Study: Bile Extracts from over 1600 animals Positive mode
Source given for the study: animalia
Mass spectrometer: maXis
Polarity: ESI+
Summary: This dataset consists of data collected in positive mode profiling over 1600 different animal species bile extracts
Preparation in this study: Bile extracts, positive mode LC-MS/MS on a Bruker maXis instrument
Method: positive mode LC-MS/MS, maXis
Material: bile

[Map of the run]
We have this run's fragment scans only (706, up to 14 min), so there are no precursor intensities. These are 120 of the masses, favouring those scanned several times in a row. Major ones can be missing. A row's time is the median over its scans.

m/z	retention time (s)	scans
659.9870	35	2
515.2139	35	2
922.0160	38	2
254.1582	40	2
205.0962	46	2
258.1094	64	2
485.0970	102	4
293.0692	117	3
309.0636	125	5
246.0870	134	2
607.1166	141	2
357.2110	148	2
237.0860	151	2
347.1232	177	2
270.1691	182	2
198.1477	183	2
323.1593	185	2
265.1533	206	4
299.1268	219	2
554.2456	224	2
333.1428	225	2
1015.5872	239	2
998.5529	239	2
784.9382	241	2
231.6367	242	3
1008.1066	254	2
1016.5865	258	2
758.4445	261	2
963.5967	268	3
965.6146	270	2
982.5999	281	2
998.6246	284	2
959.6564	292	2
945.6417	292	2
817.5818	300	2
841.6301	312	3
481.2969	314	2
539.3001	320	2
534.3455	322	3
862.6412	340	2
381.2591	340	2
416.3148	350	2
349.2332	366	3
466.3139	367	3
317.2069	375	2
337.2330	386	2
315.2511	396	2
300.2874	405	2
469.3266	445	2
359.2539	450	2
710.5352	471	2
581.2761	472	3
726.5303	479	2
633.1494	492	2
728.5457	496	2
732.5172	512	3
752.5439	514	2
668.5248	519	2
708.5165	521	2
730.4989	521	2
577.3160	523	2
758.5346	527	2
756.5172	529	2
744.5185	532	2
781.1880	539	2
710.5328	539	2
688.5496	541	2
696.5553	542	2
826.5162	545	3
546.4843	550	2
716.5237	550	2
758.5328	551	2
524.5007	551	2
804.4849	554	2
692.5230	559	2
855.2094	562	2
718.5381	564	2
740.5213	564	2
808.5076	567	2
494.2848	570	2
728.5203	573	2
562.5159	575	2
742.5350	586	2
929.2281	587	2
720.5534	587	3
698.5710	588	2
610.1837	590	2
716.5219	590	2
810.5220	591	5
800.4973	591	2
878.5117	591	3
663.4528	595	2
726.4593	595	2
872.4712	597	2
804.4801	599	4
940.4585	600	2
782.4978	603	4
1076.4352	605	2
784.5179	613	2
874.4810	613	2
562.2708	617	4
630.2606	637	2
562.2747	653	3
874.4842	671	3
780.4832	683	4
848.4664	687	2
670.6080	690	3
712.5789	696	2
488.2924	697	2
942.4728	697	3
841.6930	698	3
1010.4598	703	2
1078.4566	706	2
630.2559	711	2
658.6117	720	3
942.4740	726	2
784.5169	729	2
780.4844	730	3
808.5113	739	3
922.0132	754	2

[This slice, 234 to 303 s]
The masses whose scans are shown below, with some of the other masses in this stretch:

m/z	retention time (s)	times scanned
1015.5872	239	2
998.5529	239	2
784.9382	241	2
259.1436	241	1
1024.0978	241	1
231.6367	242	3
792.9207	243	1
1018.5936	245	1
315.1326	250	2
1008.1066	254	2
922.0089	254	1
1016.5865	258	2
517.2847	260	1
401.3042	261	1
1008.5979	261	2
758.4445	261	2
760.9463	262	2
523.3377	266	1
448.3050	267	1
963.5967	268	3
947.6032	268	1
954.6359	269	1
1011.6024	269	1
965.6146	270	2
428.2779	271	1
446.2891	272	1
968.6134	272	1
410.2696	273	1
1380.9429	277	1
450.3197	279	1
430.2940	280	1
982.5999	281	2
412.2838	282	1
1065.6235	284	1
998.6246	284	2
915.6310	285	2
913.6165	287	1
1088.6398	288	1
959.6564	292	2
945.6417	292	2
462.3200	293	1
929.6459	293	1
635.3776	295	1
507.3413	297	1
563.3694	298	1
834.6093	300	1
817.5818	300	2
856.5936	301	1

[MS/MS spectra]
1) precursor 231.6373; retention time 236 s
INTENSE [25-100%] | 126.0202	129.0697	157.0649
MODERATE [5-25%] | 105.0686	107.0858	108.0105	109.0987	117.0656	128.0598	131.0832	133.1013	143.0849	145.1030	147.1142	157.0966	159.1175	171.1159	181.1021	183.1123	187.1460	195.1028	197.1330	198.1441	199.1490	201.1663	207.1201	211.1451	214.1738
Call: Formula: undetermined. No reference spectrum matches.

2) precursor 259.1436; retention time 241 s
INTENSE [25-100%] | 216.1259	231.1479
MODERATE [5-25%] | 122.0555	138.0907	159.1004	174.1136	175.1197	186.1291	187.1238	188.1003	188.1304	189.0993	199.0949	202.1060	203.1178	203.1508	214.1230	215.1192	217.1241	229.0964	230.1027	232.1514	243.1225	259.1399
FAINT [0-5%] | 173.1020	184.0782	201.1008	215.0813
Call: Ion formula probably C15H19N2O2+. Confidence 0.55.
Assigned peaks: m/z 138.0907 C8H12NO+ loss of C7H7NO; m/z 201.1008 C12H13N2O+ loss of C3H6O; m/z 203.1178 C12H15N2O+ loss of C3H4O; m/z 214.1230 C14H16NO+ loss of CH3NO; m/z 215.0813 C12H11N2O2+ loss of C3H8; m/z 229.0964 C13H13N2O2+ loss of C2H6; m/z 231.1479 C14H19N2O+ loss of CO; m/z 259.1399 C15H19N2O2+ precursor

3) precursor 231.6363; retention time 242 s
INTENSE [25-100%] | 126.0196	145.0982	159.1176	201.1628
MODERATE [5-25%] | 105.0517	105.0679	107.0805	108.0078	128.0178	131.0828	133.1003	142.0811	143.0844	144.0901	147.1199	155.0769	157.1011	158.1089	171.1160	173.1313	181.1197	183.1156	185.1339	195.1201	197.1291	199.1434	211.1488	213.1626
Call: Formula: undetermined. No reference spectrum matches.

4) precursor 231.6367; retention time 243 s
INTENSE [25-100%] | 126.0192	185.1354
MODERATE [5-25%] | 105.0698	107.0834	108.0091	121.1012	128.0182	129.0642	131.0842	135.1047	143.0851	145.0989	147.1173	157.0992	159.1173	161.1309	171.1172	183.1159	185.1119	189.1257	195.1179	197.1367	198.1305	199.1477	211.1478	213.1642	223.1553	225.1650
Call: Formula: undetermined. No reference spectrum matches.

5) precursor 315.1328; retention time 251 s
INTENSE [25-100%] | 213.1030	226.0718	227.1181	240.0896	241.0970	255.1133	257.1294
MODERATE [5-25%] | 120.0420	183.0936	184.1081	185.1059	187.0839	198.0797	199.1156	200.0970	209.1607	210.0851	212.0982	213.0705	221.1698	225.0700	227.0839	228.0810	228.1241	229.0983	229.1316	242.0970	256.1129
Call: C17H19N2O4+; most likely C17H18N2O4 as [M+H]+. No structure assigned. Confidence 0.84.
Assigned peaks: m/z 185.1059 C12H13N2+ loss of C5H6O4; m/z 187.0839 C11H11N2O+ loss of C6H8O3; m/z 213.1030 C13H13N2O+ loss of C4H6O3; m/z 227.1181 C14H15N2O+ loss of C3H4O3; m/z 229.1316 C14H17N2O+ loss of C3H2O3; m/z 241.0970 C14H13N2O2+ loss of C3H6O2; m/z 255.1133 C15H15N2O2+ loss of C2H4O2; m/z 257.1294 C15H17N2O2+ loss of C2H2O2
Possible structures for C17H18N2O4 [M+H]+ (probability): DMCM, CCc1c(C(=O)OC)ncc2[nH]c3cc(OC)c(OC)cc3c12, p=0.28; CC(=O)OC1CCn2c3c(c(C)c21)C(=O)C(N1CC1)=C(C)C3=O, p=0.03; none of these, p=0.69

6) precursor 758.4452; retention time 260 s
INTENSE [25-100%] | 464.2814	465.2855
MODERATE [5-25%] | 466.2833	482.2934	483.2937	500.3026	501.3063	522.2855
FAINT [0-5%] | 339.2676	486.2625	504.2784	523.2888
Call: Candidate ion formulas, none certain: C42H64NO11+ 0.20. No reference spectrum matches.

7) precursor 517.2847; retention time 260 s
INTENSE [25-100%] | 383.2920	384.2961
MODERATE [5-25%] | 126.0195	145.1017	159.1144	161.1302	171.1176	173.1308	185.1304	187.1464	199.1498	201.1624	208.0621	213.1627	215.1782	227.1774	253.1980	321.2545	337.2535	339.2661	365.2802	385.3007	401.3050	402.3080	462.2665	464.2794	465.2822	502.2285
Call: Ion formula probably C26H45O8S+. This ion alone may not settle the call. Some main peaks are unassigned, so the spectrum may be mixed.

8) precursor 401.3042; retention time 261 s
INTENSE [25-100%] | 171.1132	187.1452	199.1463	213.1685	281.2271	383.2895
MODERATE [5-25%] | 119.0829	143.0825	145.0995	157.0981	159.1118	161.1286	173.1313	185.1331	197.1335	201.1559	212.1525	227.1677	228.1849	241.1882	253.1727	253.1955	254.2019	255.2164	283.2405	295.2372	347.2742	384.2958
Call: Composition C26H41O3+; not identified further.

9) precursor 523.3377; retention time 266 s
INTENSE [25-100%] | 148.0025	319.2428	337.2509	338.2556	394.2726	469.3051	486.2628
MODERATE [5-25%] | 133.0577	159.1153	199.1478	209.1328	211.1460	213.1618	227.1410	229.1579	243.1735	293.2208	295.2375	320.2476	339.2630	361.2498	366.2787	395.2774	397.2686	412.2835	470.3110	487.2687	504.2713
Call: [M+H]+ of C28H46N2O7; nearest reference C(NC(=O)CNC(=O)CCC(C)C1CCC2C3C(O)CC4CC(O)CCC4(C)C3CC(O)C12C)C(=O)O, or a close isomer.
Assigned peaks: m/z 159.1153 C12H15+; m/z 199.1478 C15H19+; m/z 209.1328 C16H17+; m/z 211.1460 C16H19+; m/z 213.1618 C16H21+; m/z 227.1410 C16H19O+; m/z 229.1579 C16H21O+; m/z 243.1735 C17H23O+; m/z 293.2208 C17H29N2O2+; m/z 295.2375 C17H31N2O2+; m/z 339.2630 C19H35N2O3+ loss of C9H12O4; m/z 366.2787 C25H36NO+; m/z 394.2726 C26H36NO2+; m/z 412.2835 C26H38NO3+; m/z 469.3051 C28H41N2O4+ loss of 3 H2O

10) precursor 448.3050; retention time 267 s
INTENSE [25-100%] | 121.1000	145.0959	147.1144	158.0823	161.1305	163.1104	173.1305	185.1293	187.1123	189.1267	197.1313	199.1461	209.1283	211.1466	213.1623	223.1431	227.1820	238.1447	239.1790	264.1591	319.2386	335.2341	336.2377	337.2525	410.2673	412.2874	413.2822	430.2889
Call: Composition C26H42NO5+; not identified further. Confidence 0.99. Likely class: Steroids and steroid derivatives.
Assigned peaks: m/z 121.1000 C9H13+; m/z 161.1305 C12H17+; m/z 163.1104 C11H15O+; m/z 173.1305 C13H17+; m/z 187.1123 C13H15O+; m/z 189.1267 C13H17O+; m/z 197.1313 C15H17+; m/z 199.1461 C15H19+; m/z 211.1466 C16H19+; m/z 213.1623 C16H21+; m/z 239.1790 C18H23+; m/z 264.1591 C15H22NO3+ loss of C11H20O2; m/z 319.2386 C24H31+; m/z 335.2341 C24H31O+; m/z 337.2525 C24H33O+; m/z 430.2889 C26H40NO4+ loss of H2O

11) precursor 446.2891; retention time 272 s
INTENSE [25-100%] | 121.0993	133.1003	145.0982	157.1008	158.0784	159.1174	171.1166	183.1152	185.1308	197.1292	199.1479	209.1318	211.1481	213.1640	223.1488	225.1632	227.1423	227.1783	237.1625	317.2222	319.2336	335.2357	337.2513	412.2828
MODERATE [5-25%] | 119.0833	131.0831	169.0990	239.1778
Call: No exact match. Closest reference: glycocholic acid, CC(CCC(=O)NCC(=O)O)C1CCC2C3C(O)CC4CC(O)CCC4(C)C3CC(O)C12C ([M+H-2H2O]+ 430.2952), shifted by +15.9949 (+O). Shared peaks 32, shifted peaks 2. That gives C26H40NO5+. The scaffold is a hypothesis.
Assigned peaks: m/z 133.1003 C10H13+; m/z 157.1008 C12H13+; m/z 159.1174 C12H15+; m/z 171.1166 C13H15+; m/z 183.1152 C14H15+; m/z 185.1308 C14H17+; m/z 199.1479 C15H19+; m/z 209.1318 C16H17+; m/z 211.1481 C16H19+; m/z 213.1640 C16H21+; m/z 223.1488 C17H19+; m/z 225.1632 C17H21+; m/z 227.1423 C16H19O+; m/z 227.1783 C17H23+; m/z 237.1625 C18H21+; m/z 239.1778 C18H23+; m/z 335.2357 C24H31O+; m/z 337.2513 C24H33O+ loss of C2H7NO4

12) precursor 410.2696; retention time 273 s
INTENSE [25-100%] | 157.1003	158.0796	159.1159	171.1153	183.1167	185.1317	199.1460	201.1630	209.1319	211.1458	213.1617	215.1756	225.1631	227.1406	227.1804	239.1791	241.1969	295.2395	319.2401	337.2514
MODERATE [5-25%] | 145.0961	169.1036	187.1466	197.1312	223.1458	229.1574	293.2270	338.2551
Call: Composition C26H36NO3+; not identified further. Possibly formed in the source. Confidence 0.91.
Assigned peaks: m/z 157.1003 C12H13+; m/z 158.0796 C7H12NO3+; m/z 159.1159 C12H15+; m/z 171.1153 C13H15+; m/z 183.1167 C14H15+; m/z 185.1317 C14H17+; m/z 187.1466 C14H19+; m/z 197.1312 C15H17+; m/z 199.1460 C15H19+; m/z 201.1630 C15H21+; m/z 209.1319 C16H17+; m/z 211.1458 C16H19+ loss of C10H17NO3; m/z 213.1617 C16H21+ loss of C10H15NO3; m/z 223.1458 C17H19+ loss of C9H17NO3; m/z 225.1631 C17H21+ loss of C9H15NO3; m/z 227.1406 C16H19O+ loss of C10H17NO2; m/z 229.1574 C16H21O+ loss of C10H15NO2; m/z 239.1791 C18H23+ loss of C8H13NO3; m/z 293.2270 C22H29+ loss of C4H7NO3; m/z 295.2395 C22H31+ loss of C4H5NO3; m/z 319.2401 C24H31+ loss of C2H5NO3; m/z 337.2514 C24H33O+ loss of C2H3NO2

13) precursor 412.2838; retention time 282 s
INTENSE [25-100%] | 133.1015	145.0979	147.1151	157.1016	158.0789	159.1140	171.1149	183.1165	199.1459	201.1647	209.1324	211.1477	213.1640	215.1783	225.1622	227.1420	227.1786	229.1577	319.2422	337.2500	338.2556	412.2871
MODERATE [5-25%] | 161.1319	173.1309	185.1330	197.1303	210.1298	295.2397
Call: C26H38NO3+; most likely C26H41NO5 as [M+H-2H2O]+. No structure assigned. Confidence 0.87. Likely class: Steroids and steroid derivatives.
Assigned peaks: m/z 133.1015 C10H13+; m/z 147.1151 C11H15+; m/z 157.1016 C12H13+; m/z 158.0789 C7H12NO3+; m/z 161.1319 C12H17+; m/z 171.1149 C13H15+; m/z 173.1309 C13H17+; m/z 183.1165 C14H15+; m/z 185.1330 C14H17+; m/z 197.1303 C15H17+; m/z 199.1459 C15H19+; m/z 209.1324 C16H17+; m/z 211.1477 C16H19+; m/z 213.1640 C16H21+ loss of C10H17NO3; m/z 215.1783 C16H23+ loss of C10H15NO3; m/z 225.1622 C17H21+ loss of C9H17NO3; m/z 227.1420 C16H19O+ loss of C10H19NO2; m/z 227.1786 C17H23+ loss of C9H15NO3; m/z 229.1577 C16H21O+ loss of C10H17NO2; m/z 295.2397 C22H31+ loss of C4H7NO3; m/z 319.2422 C24H31+ loss of C2H7NO3; m/z 337.2500 C24H33O+ loss of C2H5NO2; m/z 412.2871 C26H38NO3+ precursor

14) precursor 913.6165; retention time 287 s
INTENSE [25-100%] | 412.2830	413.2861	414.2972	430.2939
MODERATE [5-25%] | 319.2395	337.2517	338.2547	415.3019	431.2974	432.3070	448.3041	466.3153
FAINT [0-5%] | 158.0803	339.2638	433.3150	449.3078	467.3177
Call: Tentatively CC(CCC(=O)NCC(=O)OC1CCC2(C)C(C1)CC(O)C1C2CC(O)C2(C)C(C(C)CCC(=O)NCC(=O)O)CCC12)C1CCC2C3C(O)CC4CC(O)CCC4(C)C3CC(O)C12C (C52H84N2O11, [M+H]+). Confidence 0.52.
Assigned peaks: m/z 319.2395 C24H31+; m/z 337.2517 C24H33O+; m/z 412.2830 C26H38NO3+; m/z 414.2972 C26H40NO3+; m/z 430.2939 C26H40NO4+; m/z 432.3070 C26H42NO4+; m/z 448.3041 C26H42NO5+; m/z 466.3153 C26H44NO6+
Possible structures for C52H84N2O11 [M+H]+ (probability): CC(CCC(=O)NCC(=O)OC1CCC2(C)C(C1)CC(O)C1C2CC(O)C2(C)C(C(C)CCC(=O)NCC(=O)O)CCC12)C1CCC2C3C(O)CC4CC(O)CCC4(C)C3CC(O)C12C, p=0.52; none of these, p=0.48

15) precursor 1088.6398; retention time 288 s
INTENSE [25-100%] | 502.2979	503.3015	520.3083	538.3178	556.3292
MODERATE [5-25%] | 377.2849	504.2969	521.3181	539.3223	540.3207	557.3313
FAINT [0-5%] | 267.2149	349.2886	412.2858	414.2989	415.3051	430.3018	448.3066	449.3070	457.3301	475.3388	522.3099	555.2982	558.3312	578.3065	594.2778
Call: Ion formula probably C58H99NNaO12S2+. This ion alone may not settle the call. Some main peaks are unassigned, so the spectrum may be mixed.

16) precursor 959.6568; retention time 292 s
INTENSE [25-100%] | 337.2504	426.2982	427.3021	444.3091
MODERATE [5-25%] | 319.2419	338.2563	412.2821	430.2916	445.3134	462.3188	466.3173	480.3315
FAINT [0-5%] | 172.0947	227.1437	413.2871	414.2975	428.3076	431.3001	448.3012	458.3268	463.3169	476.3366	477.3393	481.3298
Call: Composition C54H91N2O12+; not identified further. Confidence 0.95. Likely class: Steroids and steroid derivatives.
Assigned peaks: m/z 319.2419 C24H31+; m/z 337.2504 C24H33O+; m/z 412.2821 C26H38NO3+; m/z 426.2982 C27H40NO3+; m/z 430.2916 C26H40NO4+; m/z 444.3091 C27H42NO4+; m/z 462.3188 C27H44NO5+; m/z 476.3366 C28H46NO5+; m/z 480.3315 C27H46NO6+; m/z 481.3298 C31H45O4+
Possible structures for C27H45NO6 [2M+H]+ (probability): Cholylsarcosine, CC(CCC(=O)N(C)CC(=O)O)C1CCC2C3C(O)CC4CC(O)CCC4(C)C3CC(O)C12C, p=0.13; COC1CC2CC(O)CCC2(C)C2CC(O)C3(C)C(C(C)CCC(=O)NCC(=O)O)CCC3C12, p=0.13; COC1CCC2(C)C(C1)CC(O)C1C2CC(O)C2(C)C(C(C)CCC(=O)NCC(=O)O)CCC12, p=0.10; COC(=O)CNC(=O)CCC(C)C1CCC2C3C(O)CC4CC(O)CCC4(C)C3CC(O)C12C (in silico), p=0.09; Ala-CA, CC(NC(=O)CCC(C)C1CCC2C3C(O)CC4CC(O)CCC4(C)C3CC(O)C12C)C(=O)O, p=0.06; none of these, p=0.49

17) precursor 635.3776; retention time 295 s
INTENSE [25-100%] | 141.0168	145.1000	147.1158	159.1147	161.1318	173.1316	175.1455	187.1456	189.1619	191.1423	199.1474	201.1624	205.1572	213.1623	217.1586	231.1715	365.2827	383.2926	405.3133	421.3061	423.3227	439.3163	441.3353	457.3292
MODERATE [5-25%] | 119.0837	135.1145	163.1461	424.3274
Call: Composition C35H55O10+; not identified further. Confidence 0.98.
Assigned peaks: m/z 119.0837 C9H11+; m/z 141.0168 C6H5O4+; m/z 145.1000 C11H13+; m/z 147.1158 C11H15+; m/z 159.1147 C12H15+; m/z 161.1318 C12H17+; m/z 163.1461 C12H19+; m/z 173.1316 C13H17+; m/z 175.1455 C13H19+; m/z 187.1456 C14H19+; m/z 189.1619 C14H21+; m/z 191.1423 C13H19O+; m/z 199.1474 C15H19+; m/z 201.1624 C15H21+; m/z 205.1572 C14H21O+; m/z 213.1623 C16H21+; m/z 217.1586 C15H21O+; m/z 231.1715 C16H23O+; m/z 365.2827 C26H37O+; m/z 383.2926 C26H39O2+; m/z 405.3133 C29H41O+; m/z 421.3061 C29H41O2+; m/z 423.3227 C29H43O2+; m/z 439.3163 C29H43O3+ loss of C6H12O7; m/z 441.3353 C29H45O3+ loss of C6H10O7; m/z 457.3292 C29H45O4+ loss of C6H10O6

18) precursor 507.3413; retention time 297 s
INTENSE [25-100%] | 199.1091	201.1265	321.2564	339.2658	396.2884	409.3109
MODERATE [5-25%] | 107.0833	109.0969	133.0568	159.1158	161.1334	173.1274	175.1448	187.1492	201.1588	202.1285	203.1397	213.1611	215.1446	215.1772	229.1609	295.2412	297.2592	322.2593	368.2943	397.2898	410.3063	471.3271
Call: C28H47N2O6+; most likely C28H46N2O6 as [M+H]+. No structure assigned. Confidence 0.92. Likely class: Steroids and steroid derivatives.
Assigned peaks: m/z 159.1158 C12H15+; m/z 173.1274 C8H17N2O2+; m/z 199.1091 C14H15O+; m/z 201.1265 C14H17O+; m/z 201.1588 C10H21N2O2+; m/z 203.1397 C9H19N2O3+; m/z 213.1611 C16H21+; m/z 215.1772 C16H23+; m/z 295.2412 C22H31+; m/z 339.2658 C24H35O+ loss of C4H12N2O5; m/z 368.2943 C25H38NO+ loss of C3H9NO5; m/z 396.2884 C26H38NO2+; m/z 410.3063 C27H40NO2+
Possible structures for C28H46N2O6 [M+H]+ (probability): CC(CCC(=O)NCC(=O)NCC(=O)O)C1CCC2C3CCC4CC(O)CCC4(C)C3CC(O)C12C (in silico), p=0.07; CC(CCC(=O)NCC(=O)O)C1CCC2C3C(O)CC4CC(NCC(=O)O)CCC4(C)C3CCC12C, p=0.04; none of these, p=0.89

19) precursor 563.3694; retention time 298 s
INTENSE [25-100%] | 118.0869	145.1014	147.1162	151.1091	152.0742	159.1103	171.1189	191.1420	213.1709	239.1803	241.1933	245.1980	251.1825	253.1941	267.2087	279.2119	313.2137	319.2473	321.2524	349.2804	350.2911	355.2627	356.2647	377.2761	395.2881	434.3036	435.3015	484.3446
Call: By mass alone: 147.1162 C11H15+, 145.1014 C11H13+, 118.0869 C5H12NO2+. Formula: undetermined. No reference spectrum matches.

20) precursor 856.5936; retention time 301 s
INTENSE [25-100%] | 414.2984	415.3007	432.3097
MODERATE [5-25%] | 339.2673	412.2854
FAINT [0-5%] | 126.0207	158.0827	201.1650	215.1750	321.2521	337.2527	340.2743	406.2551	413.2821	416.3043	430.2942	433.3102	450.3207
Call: Composition C50H82NO10+; not identified further. Confidence 0.93. Likely class: Steroids and steroid derivatives. This scan alone may not settle the call.
Assigned peaks: m/z 339.2673 C24H35O+; m/z 414.2984 C26H40NO3+; m/z 432.3097 C26H42NO4+

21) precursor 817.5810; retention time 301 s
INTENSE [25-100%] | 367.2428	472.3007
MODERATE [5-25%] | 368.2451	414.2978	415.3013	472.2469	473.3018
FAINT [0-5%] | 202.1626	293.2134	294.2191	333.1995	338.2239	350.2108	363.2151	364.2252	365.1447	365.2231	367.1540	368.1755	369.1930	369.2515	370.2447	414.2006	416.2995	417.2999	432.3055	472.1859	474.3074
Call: Ion formula probably C48H81O10+. This scan alone may not settle the call. Confidence 0.78.
Assigned peaks: m/z 365.2231 C28H29+; m/z 415.3013 C23H43O6+

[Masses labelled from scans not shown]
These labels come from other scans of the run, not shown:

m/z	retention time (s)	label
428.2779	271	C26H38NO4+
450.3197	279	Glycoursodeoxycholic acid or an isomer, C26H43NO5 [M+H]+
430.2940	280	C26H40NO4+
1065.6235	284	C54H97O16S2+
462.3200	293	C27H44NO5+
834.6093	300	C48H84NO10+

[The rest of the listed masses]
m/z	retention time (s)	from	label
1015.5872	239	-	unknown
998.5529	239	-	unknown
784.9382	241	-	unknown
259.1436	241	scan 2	tentatively C15H19N2O2+
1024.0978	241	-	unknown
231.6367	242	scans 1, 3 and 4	unknown
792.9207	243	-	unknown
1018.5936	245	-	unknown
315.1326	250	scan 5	probably C17H18N2O4 [M+H]+
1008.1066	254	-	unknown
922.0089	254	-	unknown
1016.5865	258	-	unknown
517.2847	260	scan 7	tentatively C26H45O8S+ (the spectrum may be mixed)
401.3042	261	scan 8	probably C26H41O3+
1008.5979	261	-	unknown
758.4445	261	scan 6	unknown
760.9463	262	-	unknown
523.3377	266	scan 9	tentatively CC(CCC(=O)NCC(=O)NCC(=O)O)C1CCC2C3C(O)CC4CC(O)CCC4(C)C3CC(O)C12C or an isomer, C28H46N2O7 [M+H]+
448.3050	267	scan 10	C26H42NO5+
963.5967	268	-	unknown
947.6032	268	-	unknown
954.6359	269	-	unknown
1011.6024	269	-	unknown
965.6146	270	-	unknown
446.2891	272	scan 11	C26H40NO5+
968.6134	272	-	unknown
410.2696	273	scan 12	probably C26H36NO3+
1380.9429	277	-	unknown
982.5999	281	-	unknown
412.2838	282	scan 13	probably C26H41NO5 [M+H-2H2O]+
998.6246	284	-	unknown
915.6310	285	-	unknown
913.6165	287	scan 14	tentatively CC(CCC(=O)NCC(=O)OC1CCC2(C)C(C1)CC(O)C1C2CC(O)C2(C)C(C(C)CCC(=O)NCC(=O)O)CCC12)C1CCC2C3C(O)CC4CC(O)CCC4(C)C3CC(O)C12C, C52H84N2O11 [M+H]+
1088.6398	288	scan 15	tentatively C58H99NNaO12S2+ (the spectrum may be mixed)
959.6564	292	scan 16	C54H91N2O12+
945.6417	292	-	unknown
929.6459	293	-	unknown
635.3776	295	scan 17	C35H55O10+
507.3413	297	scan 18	probably C28H46N2O6 [M+H]+
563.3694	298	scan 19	unknown
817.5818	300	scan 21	tentatively C48H81O10+
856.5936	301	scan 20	probably C50H82NO10+